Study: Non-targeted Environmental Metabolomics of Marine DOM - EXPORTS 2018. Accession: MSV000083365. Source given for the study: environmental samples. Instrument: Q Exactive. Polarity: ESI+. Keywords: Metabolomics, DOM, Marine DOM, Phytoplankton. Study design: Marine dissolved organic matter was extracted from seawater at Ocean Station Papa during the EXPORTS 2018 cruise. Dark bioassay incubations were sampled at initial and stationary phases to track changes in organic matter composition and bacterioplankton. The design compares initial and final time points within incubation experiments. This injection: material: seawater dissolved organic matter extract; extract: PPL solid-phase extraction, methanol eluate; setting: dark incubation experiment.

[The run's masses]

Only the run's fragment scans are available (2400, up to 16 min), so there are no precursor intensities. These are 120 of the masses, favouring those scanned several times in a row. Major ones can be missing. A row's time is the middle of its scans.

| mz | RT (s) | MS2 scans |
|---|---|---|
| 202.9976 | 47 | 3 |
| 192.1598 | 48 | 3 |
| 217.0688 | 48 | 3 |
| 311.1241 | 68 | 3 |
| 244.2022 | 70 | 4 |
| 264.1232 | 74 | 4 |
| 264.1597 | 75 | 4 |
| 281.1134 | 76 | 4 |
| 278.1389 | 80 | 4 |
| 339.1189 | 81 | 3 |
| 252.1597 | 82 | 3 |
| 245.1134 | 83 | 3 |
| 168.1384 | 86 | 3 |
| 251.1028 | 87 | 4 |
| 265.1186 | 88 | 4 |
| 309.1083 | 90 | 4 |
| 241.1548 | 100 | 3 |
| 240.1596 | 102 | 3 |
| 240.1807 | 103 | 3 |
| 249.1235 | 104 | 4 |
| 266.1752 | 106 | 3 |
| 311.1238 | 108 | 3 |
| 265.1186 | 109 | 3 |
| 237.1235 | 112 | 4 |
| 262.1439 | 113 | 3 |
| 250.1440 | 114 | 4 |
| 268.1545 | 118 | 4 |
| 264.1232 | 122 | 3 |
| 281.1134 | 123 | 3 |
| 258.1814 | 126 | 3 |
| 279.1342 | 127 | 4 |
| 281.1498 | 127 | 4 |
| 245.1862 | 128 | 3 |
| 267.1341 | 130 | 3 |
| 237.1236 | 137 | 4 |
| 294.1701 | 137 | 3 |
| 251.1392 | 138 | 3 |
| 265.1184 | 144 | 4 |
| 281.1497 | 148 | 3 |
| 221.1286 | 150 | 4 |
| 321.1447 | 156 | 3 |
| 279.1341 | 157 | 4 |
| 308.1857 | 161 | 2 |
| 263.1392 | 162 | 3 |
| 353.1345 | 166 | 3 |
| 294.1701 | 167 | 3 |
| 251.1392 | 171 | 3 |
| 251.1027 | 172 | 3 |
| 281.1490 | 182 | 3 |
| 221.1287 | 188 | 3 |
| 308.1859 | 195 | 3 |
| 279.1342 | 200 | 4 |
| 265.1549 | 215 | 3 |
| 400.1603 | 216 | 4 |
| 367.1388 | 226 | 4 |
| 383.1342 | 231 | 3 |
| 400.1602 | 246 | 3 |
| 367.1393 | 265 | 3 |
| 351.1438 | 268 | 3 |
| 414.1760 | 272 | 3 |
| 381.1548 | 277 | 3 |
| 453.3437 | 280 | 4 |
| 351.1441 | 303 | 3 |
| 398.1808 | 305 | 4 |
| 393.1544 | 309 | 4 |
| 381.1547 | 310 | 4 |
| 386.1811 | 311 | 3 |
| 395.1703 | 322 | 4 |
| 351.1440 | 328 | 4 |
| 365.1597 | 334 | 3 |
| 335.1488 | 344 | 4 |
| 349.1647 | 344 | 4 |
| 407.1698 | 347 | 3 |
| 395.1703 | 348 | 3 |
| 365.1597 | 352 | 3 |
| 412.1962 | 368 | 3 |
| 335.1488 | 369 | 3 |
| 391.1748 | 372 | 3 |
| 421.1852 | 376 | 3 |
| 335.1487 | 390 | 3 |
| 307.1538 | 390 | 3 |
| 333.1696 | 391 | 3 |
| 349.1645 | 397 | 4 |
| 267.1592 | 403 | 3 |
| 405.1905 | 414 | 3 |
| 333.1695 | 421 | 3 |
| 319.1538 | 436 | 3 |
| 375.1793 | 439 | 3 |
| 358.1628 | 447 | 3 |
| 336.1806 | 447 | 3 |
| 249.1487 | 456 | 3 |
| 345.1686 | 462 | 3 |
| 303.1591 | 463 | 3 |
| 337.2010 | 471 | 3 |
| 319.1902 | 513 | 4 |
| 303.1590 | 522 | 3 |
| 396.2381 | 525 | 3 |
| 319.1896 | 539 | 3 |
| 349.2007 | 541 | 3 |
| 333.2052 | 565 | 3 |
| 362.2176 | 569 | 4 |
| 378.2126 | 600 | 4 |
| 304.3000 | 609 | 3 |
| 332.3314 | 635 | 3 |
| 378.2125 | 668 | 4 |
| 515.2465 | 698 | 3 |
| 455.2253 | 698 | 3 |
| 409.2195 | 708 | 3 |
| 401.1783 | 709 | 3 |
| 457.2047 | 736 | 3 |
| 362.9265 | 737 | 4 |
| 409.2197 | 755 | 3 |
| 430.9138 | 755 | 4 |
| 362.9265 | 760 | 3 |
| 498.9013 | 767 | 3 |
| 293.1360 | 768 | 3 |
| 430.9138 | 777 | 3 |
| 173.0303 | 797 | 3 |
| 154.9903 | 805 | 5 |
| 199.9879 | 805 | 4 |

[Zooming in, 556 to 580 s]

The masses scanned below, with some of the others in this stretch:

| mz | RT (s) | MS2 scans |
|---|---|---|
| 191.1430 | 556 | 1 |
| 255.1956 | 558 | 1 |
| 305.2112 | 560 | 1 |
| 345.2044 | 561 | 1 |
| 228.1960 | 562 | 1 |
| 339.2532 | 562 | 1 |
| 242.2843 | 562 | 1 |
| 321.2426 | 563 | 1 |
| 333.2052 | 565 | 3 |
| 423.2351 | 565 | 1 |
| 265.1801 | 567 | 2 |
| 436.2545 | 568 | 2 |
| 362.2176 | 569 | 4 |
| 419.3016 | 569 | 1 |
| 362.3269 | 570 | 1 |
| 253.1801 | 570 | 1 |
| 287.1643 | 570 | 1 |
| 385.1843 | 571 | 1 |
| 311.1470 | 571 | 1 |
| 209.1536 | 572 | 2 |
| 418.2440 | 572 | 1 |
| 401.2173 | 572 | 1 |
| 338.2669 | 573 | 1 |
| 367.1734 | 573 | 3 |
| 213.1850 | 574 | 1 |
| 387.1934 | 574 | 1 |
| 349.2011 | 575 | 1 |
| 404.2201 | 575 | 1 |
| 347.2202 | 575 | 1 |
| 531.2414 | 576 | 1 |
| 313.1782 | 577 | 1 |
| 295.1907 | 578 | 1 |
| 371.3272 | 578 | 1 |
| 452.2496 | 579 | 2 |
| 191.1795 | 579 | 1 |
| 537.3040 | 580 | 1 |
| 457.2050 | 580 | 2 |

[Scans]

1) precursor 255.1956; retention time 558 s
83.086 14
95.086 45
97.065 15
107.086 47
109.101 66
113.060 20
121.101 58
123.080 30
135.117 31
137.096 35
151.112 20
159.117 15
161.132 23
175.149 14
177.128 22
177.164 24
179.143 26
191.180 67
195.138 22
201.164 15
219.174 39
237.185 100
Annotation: Level 3: related to the [M+H]+ ion of 7-methylidene-10-oxo-4-propan-2-ylundec-5-enoic acid, C=C(C=CC(CCC(=O)O)C(C)C)CCC(C)=O, with +H2 (+2.0157 Da). So [M+H]+ of C15H26O3. The link is tentative.
Assigned peaks:
83.086 C6H11+
95.086 C7H11+
97.065 C6H9O+
107.086 C8H11+
109.101 C8H13+
121.101 C9H13+
135.117 C10H15+
137.096 C9H13O+
159.117 C12H15+
161.132 C12H17+
175.149 C13H19+
177.128 C12H17O+
177.164 C13H21+
179.143 C12H19O+
191.180 C14H23+
195.138 C12H19O2+
201.164 C15H21+
219.174 C15H23O+
237.185 C15H25O2+

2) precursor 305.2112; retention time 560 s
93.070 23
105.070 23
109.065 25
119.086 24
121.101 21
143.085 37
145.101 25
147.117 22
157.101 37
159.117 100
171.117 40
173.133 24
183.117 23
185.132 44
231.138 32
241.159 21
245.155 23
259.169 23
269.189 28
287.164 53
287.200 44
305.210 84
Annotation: Ion formula C19H29O3+; adduct and structure open.
Assigned peaks:
93.070 C7H9+
105.070 C8H9+
109.065 C7H9O+
119.086 C9H11+
121.101 C9H13+
143.085 C11H11+
145.101 C11H13+
147.117 C11H15+
157.101 C12H13+
159.117 C12H15+
171.117 C13H15+
173.133 C13H17+
185.132 C14H17+
231.138 C15H19O2+
241.159 C17H21O+
245.155 C16H21O2+
259.169 C17H23O2+
269.189 C19H25O+
287.200 C19H27O2+
305.210 C19H29O3+ precursor

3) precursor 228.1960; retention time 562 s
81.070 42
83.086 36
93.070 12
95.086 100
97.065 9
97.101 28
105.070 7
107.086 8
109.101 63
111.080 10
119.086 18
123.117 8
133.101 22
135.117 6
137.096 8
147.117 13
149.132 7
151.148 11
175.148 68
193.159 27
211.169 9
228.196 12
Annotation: Ion formula C13H26NO2+; adduct and structure open.
Assigned peaks:
81.070 C6H9+
83.086 C6H11+
93.070 C7H9+
95.086 C7H11+
97.065 C6H9O+
97.101 C7H13+
105.070 C8H9+
107.086 C8H11+
109.101 C8H13+
111.080 C7H11O+
119.086 C9H11+
123.117 C9H15+
133.101 C10H13+
135.117 C10H15+
147.117 C11H15+
149.132 C11H17+
151.148 C11H19+
175.148 C13H19+
193.159 C13H21O+
211.169 C13H23O2+
228.196 C13H26NO2+ precursor

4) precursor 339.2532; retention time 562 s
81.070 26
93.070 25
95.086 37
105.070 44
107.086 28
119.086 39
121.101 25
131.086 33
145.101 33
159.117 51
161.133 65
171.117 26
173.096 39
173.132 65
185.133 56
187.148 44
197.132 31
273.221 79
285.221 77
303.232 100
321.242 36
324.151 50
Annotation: Ion formula C20H35O4+; adduct and structure open.
Assigned peaks:
81.070 C6H9+
93.070 C7H9+
95.086 C7H11+
105.070 C8H9+
107.086 C8H11+
119.086 C9H11+
121.101 C9H13+
131.086 C10H11+
145.101 C11H13+
159.117 C12H15+
161.133 C12H17+
171.117 C13H15+
173.096 C12H13O+
173.132 C13H17+
185.133 C14H17+
273.221 C19H29O+
285.221 C20H29O+
303.232 C20H31O2+
321.242 C20H33O3+

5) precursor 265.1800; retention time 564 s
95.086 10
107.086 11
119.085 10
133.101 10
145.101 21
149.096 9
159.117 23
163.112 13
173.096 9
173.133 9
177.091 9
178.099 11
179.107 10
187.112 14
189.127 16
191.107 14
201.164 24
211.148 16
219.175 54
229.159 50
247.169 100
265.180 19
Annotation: Likely formula C16H24O3 ([M+H]+, ion C16H25O3+).
Assigned peaks:
95.086 C7H11+
107.086 C8H11+
119.085 C9H11+
133.101 C10H13+
145.101 C11H13+
149.096 C10H13O+
159.117 C12H15+
163.112 C11H15O+
173.133 C13H17+
177.091 C11H13O2+
178.099 C11H14O2+•
179.107 C11H15O2+
187.112 C13H15O+
189.127 C13H17O+
191.107 C12H15O2+
201.164 C15H21+
211.148 C16H19+
219.175 C15H23O+
229.159 C16H21O+
247.169 C16H23O2+
265.180 C16H25O3+ precursor

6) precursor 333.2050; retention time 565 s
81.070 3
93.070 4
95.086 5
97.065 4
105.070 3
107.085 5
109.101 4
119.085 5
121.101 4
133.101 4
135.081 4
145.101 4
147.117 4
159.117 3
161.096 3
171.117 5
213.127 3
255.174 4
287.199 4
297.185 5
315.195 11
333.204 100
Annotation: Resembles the [M+H-2H2O]+ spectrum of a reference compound (CC1CCC2(CO)C(C(=O)O)=CCCC2C1(C)CCC(CO)CCO, m/z 319.2268); the precursor differs by +O -H2. That gives C20H29O4+. Treat the relationship as a lead only.
Assigned peaks:
81.070 C6H9+
93.070 C7H9+
95.086 C7H11+
97.065 C6H9O+
105.070 C8H9+
107.085 C8H11+
109.101 C8H13+
119.085 C9H11+
121.101 C9H13+
133.101 C10H13+
135.081 C9H11O+
145.101 C11H13+
147.117 C11H15+
159.117 C12H15+
161.096 C11H13O+
171.117 C13H15+
213.127 C15H17O+
297.185 C20H25O2+
315.195 C20H27O3+
333.204 C20H29O4+ precursor

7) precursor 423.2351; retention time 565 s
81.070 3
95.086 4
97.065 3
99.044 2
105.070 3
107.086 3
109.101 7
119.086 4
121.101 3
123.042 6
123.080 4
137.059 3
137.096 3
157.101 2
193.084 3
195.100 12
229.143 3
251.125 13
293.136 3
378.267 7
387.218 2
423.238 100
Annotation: Likely formula C21H36O7 ([M+Na]+, ion C21H36NaO7+).
Assigned peaks:
81.070 C6H9+
95.086 C7H11+
97.065 C6H9O+
99.044 C5H7O2+
105.070 C8H9+
107.086 C8H11+
109.101 C8H13+
119.086 C9H11+
121.101 C9H13+
123.042 C5H8NaO2+
137.096 C9H13O+
157.101 C12H13+
193.084 C9H14NaO3+
195.100 C9H16NaO3+
229.143 C12H21O4+
251.125 C12H20NaO4+
293.136 C14H22NaO5+
423.238 C21H36NaO7+ precursor

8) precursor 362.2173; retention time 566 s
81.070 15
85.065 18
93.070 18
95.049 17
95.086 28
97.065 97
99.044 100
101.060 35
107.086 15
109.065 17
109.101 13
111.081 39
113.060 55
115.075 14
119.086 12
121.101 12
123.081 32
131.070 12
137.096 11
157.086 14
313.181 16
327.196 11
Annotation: Likely formula C17H28O7 ([M+NH4]+, ion C17H32NO7+).
Assigned peaks:
81.070 C6H9+
85.065 C5H9O+
93.070 C7H9+
95.049 C6H7O+
95.086 C7H11+
97.065 C6H9O+
99.044 C5H7O2+
101.060 C5H9O2+
107.086 C8H11+
109.065 C7H9O+
109.101 C8H13+
111.081 C7H11O+
113.060 C6H9O2+
115.075 C6H11O2+
119.086 C9H11+
121.101 C9H13+
131.070 C6H11O3+
137.096 C9H13O+
157.086 C8H13O3+

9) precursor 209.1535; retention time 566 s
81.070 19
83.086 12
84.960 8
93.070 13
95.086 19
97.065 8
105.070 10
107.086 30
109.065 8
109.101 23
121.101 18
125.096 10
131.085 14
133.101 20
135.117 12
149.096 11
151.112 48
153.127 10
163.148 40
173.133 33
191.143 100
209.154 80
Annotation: Ion formula C13H21O2+; adduct and structure open.
Assigned peaks:
81.070 C6H9+
83.086 C6H11+
93.070 C7H9+
95.086 C7H11+
97.065 C6H9O+
105.070 C8H9+
107.086 C8H11+
109.065 C7H9O+
109.101 C8H13+
121.101 C9H13+
125.096 C8H13O+
131.085 C10H11+
133.101 C10H13+
135.117 C10H15+
149.096 C10H13O+
151.112 C10H15O+
153.127 C10H17O+
163.148 C12H19+
173.133 C13H17+
191.143 C13H19O+
209.154 C13H21O2+ precursor

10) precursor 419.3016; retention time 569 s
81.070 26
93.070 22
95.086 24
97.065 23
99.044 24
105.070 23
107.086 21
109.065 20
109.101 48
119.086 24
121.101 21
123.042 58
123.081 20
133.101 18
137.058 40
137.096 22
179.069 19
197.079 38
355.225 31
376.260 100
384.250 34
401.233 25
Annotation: Fragments with one fitting formula: 137.096 C9H13O+, 133.101 C10H13+, 121.101 C9H13+, 119.086 C9H11+, 109.101 C8H13+, 109.065 C7H9O+, 107.086 C8H11+, 105.070 C8H9+, 99.044 C5H7O2+, 97.065 C6H9O+, 95.086 C7H11+, 93.070 C7H9+, 81.070 C6H9+. Formula: undetermined. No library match.

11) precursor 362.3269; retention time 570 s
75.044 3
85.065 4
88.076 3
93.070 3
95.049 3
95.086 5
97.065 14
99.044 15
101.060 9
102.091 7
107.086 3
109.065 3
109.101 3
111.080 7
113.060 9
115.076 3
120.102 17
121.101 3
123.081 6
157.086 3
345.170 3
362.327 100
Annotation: Likely formula C20H44NO4 ([M]+, ion C20H44NO4+).
Assigned peaks:
75.044 C3H7O2+
85.065 C5H9O+
88.076 C4H10NO+
93.070 C7H9+
95.049 C6H7O+
95.086 C7H11+
97.065 C6H9O+
99.044 C5H7O2+
101.060 C5H9O2+
102.091 C5H12NO+
107.086 C8H11+
109.065 C7H9O+
109.101 C8H13+
111.080 C7H11O+
113.060 C6H9O2+
115.076 C6H11O2+
120.102 C5H14NO2+
121.101 C9H13+
157.086 C8H13O3+
362.327 C20H44NO4+ precursor

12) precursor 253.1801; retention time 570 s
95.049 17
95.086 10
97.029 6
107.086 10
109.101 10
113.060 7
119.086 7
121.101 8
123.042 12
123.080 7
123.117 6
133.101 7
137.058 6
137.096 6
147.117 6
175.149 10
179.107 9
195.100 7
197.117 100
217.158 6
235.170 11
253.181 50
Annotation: Likely formula C15H24O3 ([M+H]+, ion C15H25O3+).
Assigned peaks:
95.049 C6H7O+
95.086 C7H11+
97.029 C5H5O2+
107.086 C8H11+
109.101 C8H13+
113.060 C6H9O2+
119.086 C9H11+
121.101 C9H13+
123.117 C9H15+
133.101 C10H13+
137.096 C9H13O+
147.117 C11H15+
175.149 C13H19+
179.107 C11H15O2+
197.117 C11H17O3+
217.158 C15H21O+
235.170 C15H23O2+
253.181 C15H25O3+ precursor

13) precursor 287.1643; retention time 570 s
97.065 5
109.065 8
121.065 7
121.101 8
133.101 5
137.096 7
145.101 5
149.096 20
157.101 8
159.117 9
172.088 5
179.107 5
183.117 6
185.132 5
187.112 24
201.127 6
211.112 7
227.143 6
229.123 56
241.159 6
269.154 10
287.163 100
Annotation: Ion formula C18H23O3+; adduct and structure open.
Assigned peaks:
97.065 C6H9O+
109.065 C7H9O+
121.065 C8H9O+
121.101 C9H13+
133.101 C10H13+
137.096 C9H13O+
145.101 C11H13+
149.096 C10H13O+
157.101 C12H13+
159.117 C12H15+
179.107 C11H15O2+
183.117 C14H15+
185.132 C14H17+
187.112 C13H15O+
201.127 C14H17O+
211.112 C15H15O+
227.143 C16H19O+
229.123 C15H17O2+
241.159 C17H21O+
269.154 C18H21O2+
287.163 C18H23O3+ precursor

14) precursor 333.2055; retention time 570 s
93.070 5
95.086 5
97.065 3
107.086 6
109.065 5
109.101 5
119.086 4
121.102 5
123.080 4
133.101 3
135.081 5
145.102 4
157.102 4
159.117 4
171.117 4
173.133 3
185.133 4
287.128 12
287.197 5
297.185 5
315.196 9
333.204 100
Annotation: Ion formula C20H29O4+; adduct and structure open.
Assigned peaks:
93.070 C7H9+
95.086 C7H11+
97.065 C6H9O+
107.086 C8H11+
109.065 C7H9O+
109.101 C8H13+
119.086 C9H11+
121.102 C9H13+
133.101 C10H13+
135.081 C9H11O+
145.102 C11H13+
157.102 C12H13+
159.117 C12H15+
171.117 C13H15+
173.133 C13H17+
185.133 C14H17+
297.185 C20H25O2+
315.196 C20H27O3+
333.204 C20H29O4+ precursor

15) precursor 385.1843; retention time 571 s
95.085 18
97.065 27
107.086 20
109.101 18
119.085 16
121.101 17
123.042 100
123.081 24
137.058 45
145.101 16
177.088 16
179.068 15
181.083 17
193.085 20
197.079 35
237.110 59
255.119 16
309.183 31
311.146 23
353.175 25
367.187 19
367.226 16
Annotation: Ion formula probably C17H30NaO8+.
Assigned peaks:
95.085 C7H11+
97.065 C6H9O+
107.086 C8H11+
109.101 C8H13+
119.085 C9H11+
121.101 C9H13+
123.042 C5H8NaO2+
137.058 C6H10NaO2+
145.101 C11H13+
177.088 C9H14NaO2+
179.068 C8H12NaO3+
181.083 C8H14NaO3+
193.085 C11H13O3+
197.079 C8H14NaO4+
237.110 C11H18NaO4+
255.119 C11H20NaO5+
311.146 C14H24NaO6+

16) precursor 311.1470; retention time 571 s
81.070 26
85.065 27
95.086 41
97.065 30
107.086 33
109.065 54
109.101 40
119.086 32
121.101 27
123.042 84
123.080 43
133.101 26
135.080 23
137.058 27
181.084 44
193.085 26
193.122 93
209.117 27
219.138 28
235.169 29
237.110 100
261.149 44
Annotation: Ion formula probably C14H24NaO6+.
Assigned peaks:
81.070 C6H9+
85.065 C5H9O+
95.086 C7H11+
97.065 C6H9O+
107.086 C8H11+
109.065 C7H9O+
109.101 C8H13+
119.086 C9H11+
121.101 C9H13+
123.042 C5H8NaO2+
133.101 C10H13+
135.080 C9H11O+
137.058 C6H10NaO2+
181.084 C8H14NaO3+
193.085 C9H14NaO3+
193.122 C12H17O2+
209.117 C12H17O3+
219.138 C14H19O2+
237.110 C11H18NaO4+

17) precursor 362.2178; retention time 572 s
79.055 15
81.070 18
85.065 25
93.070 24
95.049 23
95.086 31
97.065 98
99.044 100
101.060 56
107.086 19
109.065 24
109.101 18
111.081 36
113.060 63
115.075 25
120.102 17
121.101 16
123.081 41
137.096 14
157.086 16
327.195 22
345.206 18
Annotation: Likely formula C17H28O7 ([M+NH4]+, ion C17H32NO7+).
Assigned peaks:
79.055 C6H7+
81.070 C6H9+
85.065 C5H9O+
93.070 C7H9+
95.049 C6H7O+
95.086 C7H11+
97.065 C6H9O+
99.044 C5H7O2+
101.060 C5H9O2+
107.086 C8H11+
109.065 C7H9O+
109.101 C8H13+
111.081 C7H11O+
113.060 C6H9O2+
115.075 C6H11O2+
121.101 C9H13+
137.096 C9H13O+
157.086 C8H13O3+

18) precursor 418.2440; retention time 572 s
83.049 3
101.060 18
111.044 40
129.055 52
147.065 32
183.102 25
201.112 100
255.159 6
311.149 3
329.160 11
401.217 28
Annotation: Ion formula C20H36NO8+; adduct and structure open.
Assigned peaks:
101.060 C5H9O2+
111.044 C6H7O2+
129.055 C6H9O3+
147.065 C6H11O4+
183.102 C10H15O3+
201.112 C10H17O4+
255.159 C14H23O4+
329.160 C16H25O7+
401.217 C20H33O8+

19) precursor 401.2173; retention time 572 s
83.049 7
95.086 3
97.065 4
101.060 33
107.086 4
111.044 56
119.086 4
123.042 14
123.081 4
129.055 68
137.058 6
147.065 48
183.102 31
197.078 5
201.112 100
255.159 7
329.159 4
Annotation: Ion formula C20H33O8+; adduct and structure open.
Assigned peaks:
83.049 C5H7O+
97.065 C6H9O+
101.060 C5H9O2+
111.044 C6H7O2+
129.055 C6H9O3+
147.065 C6H11O4+
183.102 C10H15O3+
201.112 C10H17O4+
255.159 C14H23O4+
329.159 C16H25O7+

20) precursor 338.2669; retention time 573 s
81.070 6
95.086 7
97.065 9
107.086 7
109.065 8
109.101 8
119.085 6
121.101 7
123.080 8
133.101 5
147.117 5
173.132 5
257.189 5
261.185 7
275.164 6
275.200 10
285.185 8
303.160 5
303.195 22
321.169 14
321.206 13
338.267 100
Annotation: Ion formula C18H37NNaO3+; adduct and structure open. This ion alone may not settle the call.

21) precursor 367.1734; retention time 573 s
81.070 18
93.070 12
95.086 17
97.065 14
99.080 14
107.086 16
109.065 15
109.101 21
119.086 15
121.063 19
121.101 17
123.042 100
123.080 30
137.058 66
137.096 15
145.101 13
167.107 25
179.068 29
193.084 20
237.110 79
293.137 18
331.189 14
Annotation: Fragments with one fitting formula: 167.107 C10H15O2+, 145.101 C11H13+, 137.096 C9H13O+, 121.101 C9H13+, 119.086 C9H11+, 109.101 C8H13+, 109.065 C7H9O+, 107.086 C8H11+, 99.080 C6H11O+, 97.065 C6H9O+, 95.086 C7H11+, 93.070 C7H9+, 81.070 C6H9+. Formula: undetermined. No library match.

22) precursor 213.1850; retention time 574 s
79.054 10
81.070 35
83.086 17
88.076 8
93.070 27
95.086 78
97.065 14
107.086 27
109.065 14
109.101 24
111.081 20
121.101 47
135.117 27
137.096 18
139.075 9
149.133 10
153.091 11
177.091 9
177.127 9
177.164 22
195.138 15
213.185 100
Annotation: Likely formula C13H24O2 ([M+H]+, ion C13H25O2+).
Assigned peaks:
79.054 C6H7+
81.070 C6H9+
83.086 C6H11+
93.070 C7H9+
95.086 C7H11+
97.065 C6H9O+
107.086 C8H11+
109.065 C7H9O+
109.101 C8H13+
111.081 C7H11O+
135.117 C10H15+
149.133 C11H17+
177.164 C13H21+
213.185 C13H25O2+ precursor

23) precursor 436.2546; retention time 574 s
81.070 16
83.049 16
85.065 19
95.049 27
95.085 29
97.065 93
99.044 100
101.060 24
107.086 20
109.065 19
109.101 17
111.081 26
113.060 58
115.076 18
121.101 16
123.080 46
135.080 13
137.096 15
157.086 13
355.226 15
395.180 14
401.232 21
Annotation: Likely formula C20H34O9 ([M+NH4]+, ion C20H38NO9+).
Assigned peaks:
81.070 C6H9+
83.049 C5H7O+
85.065 C5H9O+
95.049 C6H7O+
95.085 C7H11+
97.065 C6H9O+
99.044 C5H7O2+
101.060 C5H9O2+
107.086 C8H11+
109.065 C7H9O+
109.101 C8H13+
111.081 C7H11O+
113.060 C6H9O2+
115.076 C6H11O2+
121.101 C9H13+
135.080 C9H11O+
137.096 C9H13O+
157.086 C8H13O3+

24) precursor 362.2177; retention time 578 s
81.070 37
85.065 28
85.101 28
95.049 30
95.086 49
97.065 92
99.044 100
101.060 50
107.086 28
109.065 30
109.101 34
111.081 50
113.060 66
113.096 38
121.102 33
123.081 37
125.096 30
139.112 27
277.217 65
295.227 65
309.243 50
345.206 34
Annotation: Likely formula C17H28O7 ([M+NH4]+, ion C17H32NO7+). This scan alone may not settle the call.
Assigned peaks:
81.070 C6H9+
85.065 C5H9O+
85.101 C6H13+
95.049 C6H7O+
95.086 C7H11+
97.065 C6H9O+
99.044 C5H7O2+
101.060 C5H9O2+
107.086 C8H11+
109.065 C7H9O+
109.101 C8H13+
111.081 C7H11O+
113.060 C6H9O2+
113.096 C7H13O+
121.102 C9H13+
125.096 C8H13O+
139.112 C9H15O+

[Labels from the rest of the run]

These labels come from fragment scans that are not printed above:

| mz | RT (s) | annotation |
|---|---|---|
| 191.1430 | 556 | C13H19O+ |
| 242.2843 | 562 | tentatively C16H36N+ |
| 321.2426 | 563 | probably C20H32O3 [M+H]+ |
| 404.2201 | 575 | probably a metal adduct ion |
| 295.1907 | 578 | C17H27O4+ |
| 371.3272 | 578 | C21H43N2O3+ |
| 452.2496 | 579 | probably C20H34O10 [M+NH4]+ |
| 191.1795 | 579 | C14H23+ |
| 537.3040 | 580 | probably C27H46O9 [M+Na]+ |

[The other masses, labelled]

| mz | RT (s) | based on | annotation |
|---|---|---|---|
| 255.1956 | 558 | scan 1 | probably C15H26O3 [M+H]+ |
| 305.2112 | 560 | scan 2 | C19H29O3+ |
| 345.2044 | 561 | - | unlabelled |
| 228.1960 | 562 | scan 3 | C13H26NO2+ |
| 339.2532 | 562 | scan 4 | C20H35O4+ |
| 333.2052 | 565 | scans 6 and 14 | C20H29O4+ |
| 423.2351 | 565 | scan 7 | probably C21H36O7 [M+Na]+ |
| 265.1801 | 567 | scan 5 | probably C16H24O3 [M+H]+ |
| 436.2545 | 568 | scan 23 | probably C20H34O9 [M+NH4]+ |
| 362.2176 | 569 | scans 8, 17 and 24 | probably C17H28O7 [M+NH4]+ |
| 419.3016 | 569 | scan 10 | unlabelled |
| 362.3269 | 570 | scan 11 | probably C20H44NO4 [M]+ |
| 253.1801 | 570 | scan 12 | probably C15H24O3 [M+H]+ |
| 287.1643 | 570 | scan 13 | C18H23O3+ |
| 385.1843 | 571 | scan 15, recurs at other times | tentatively C17H30NaO8+ (perhaps background, or a peak's tail) |
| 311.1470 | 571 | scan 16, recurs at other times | tentatively C14H24NaO6+ (perhaps background, or a peak's tail) |
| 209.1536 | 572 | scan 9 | C13H21O2+ |
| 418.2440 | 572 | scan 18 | C20H36NO8+ |
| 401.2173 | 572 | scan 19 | C20H33O8+ |
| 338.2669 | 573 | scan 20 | probably C18H37NNaO3+ |
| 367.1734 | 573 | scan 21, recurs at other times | unlabelled (perhaps background, or a peak's tail) |
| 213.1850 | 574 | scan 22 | probably C13H24O2 [M+H]+ |
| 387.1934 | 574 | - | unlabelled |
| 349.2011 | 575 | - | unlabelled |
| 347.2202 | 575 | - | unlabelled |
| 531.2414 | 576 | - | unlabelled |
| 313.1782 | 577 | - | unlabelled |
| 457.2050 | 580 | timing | probably [M+Na]+ of the molecule that gives 452.2496 (C20H34O10) |

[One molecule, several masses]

- At 579 s, 2 masses probably come from one molecule, C20H34O10: 452.2496 [M+NH4]+ and 457.2050 [M+Na]+.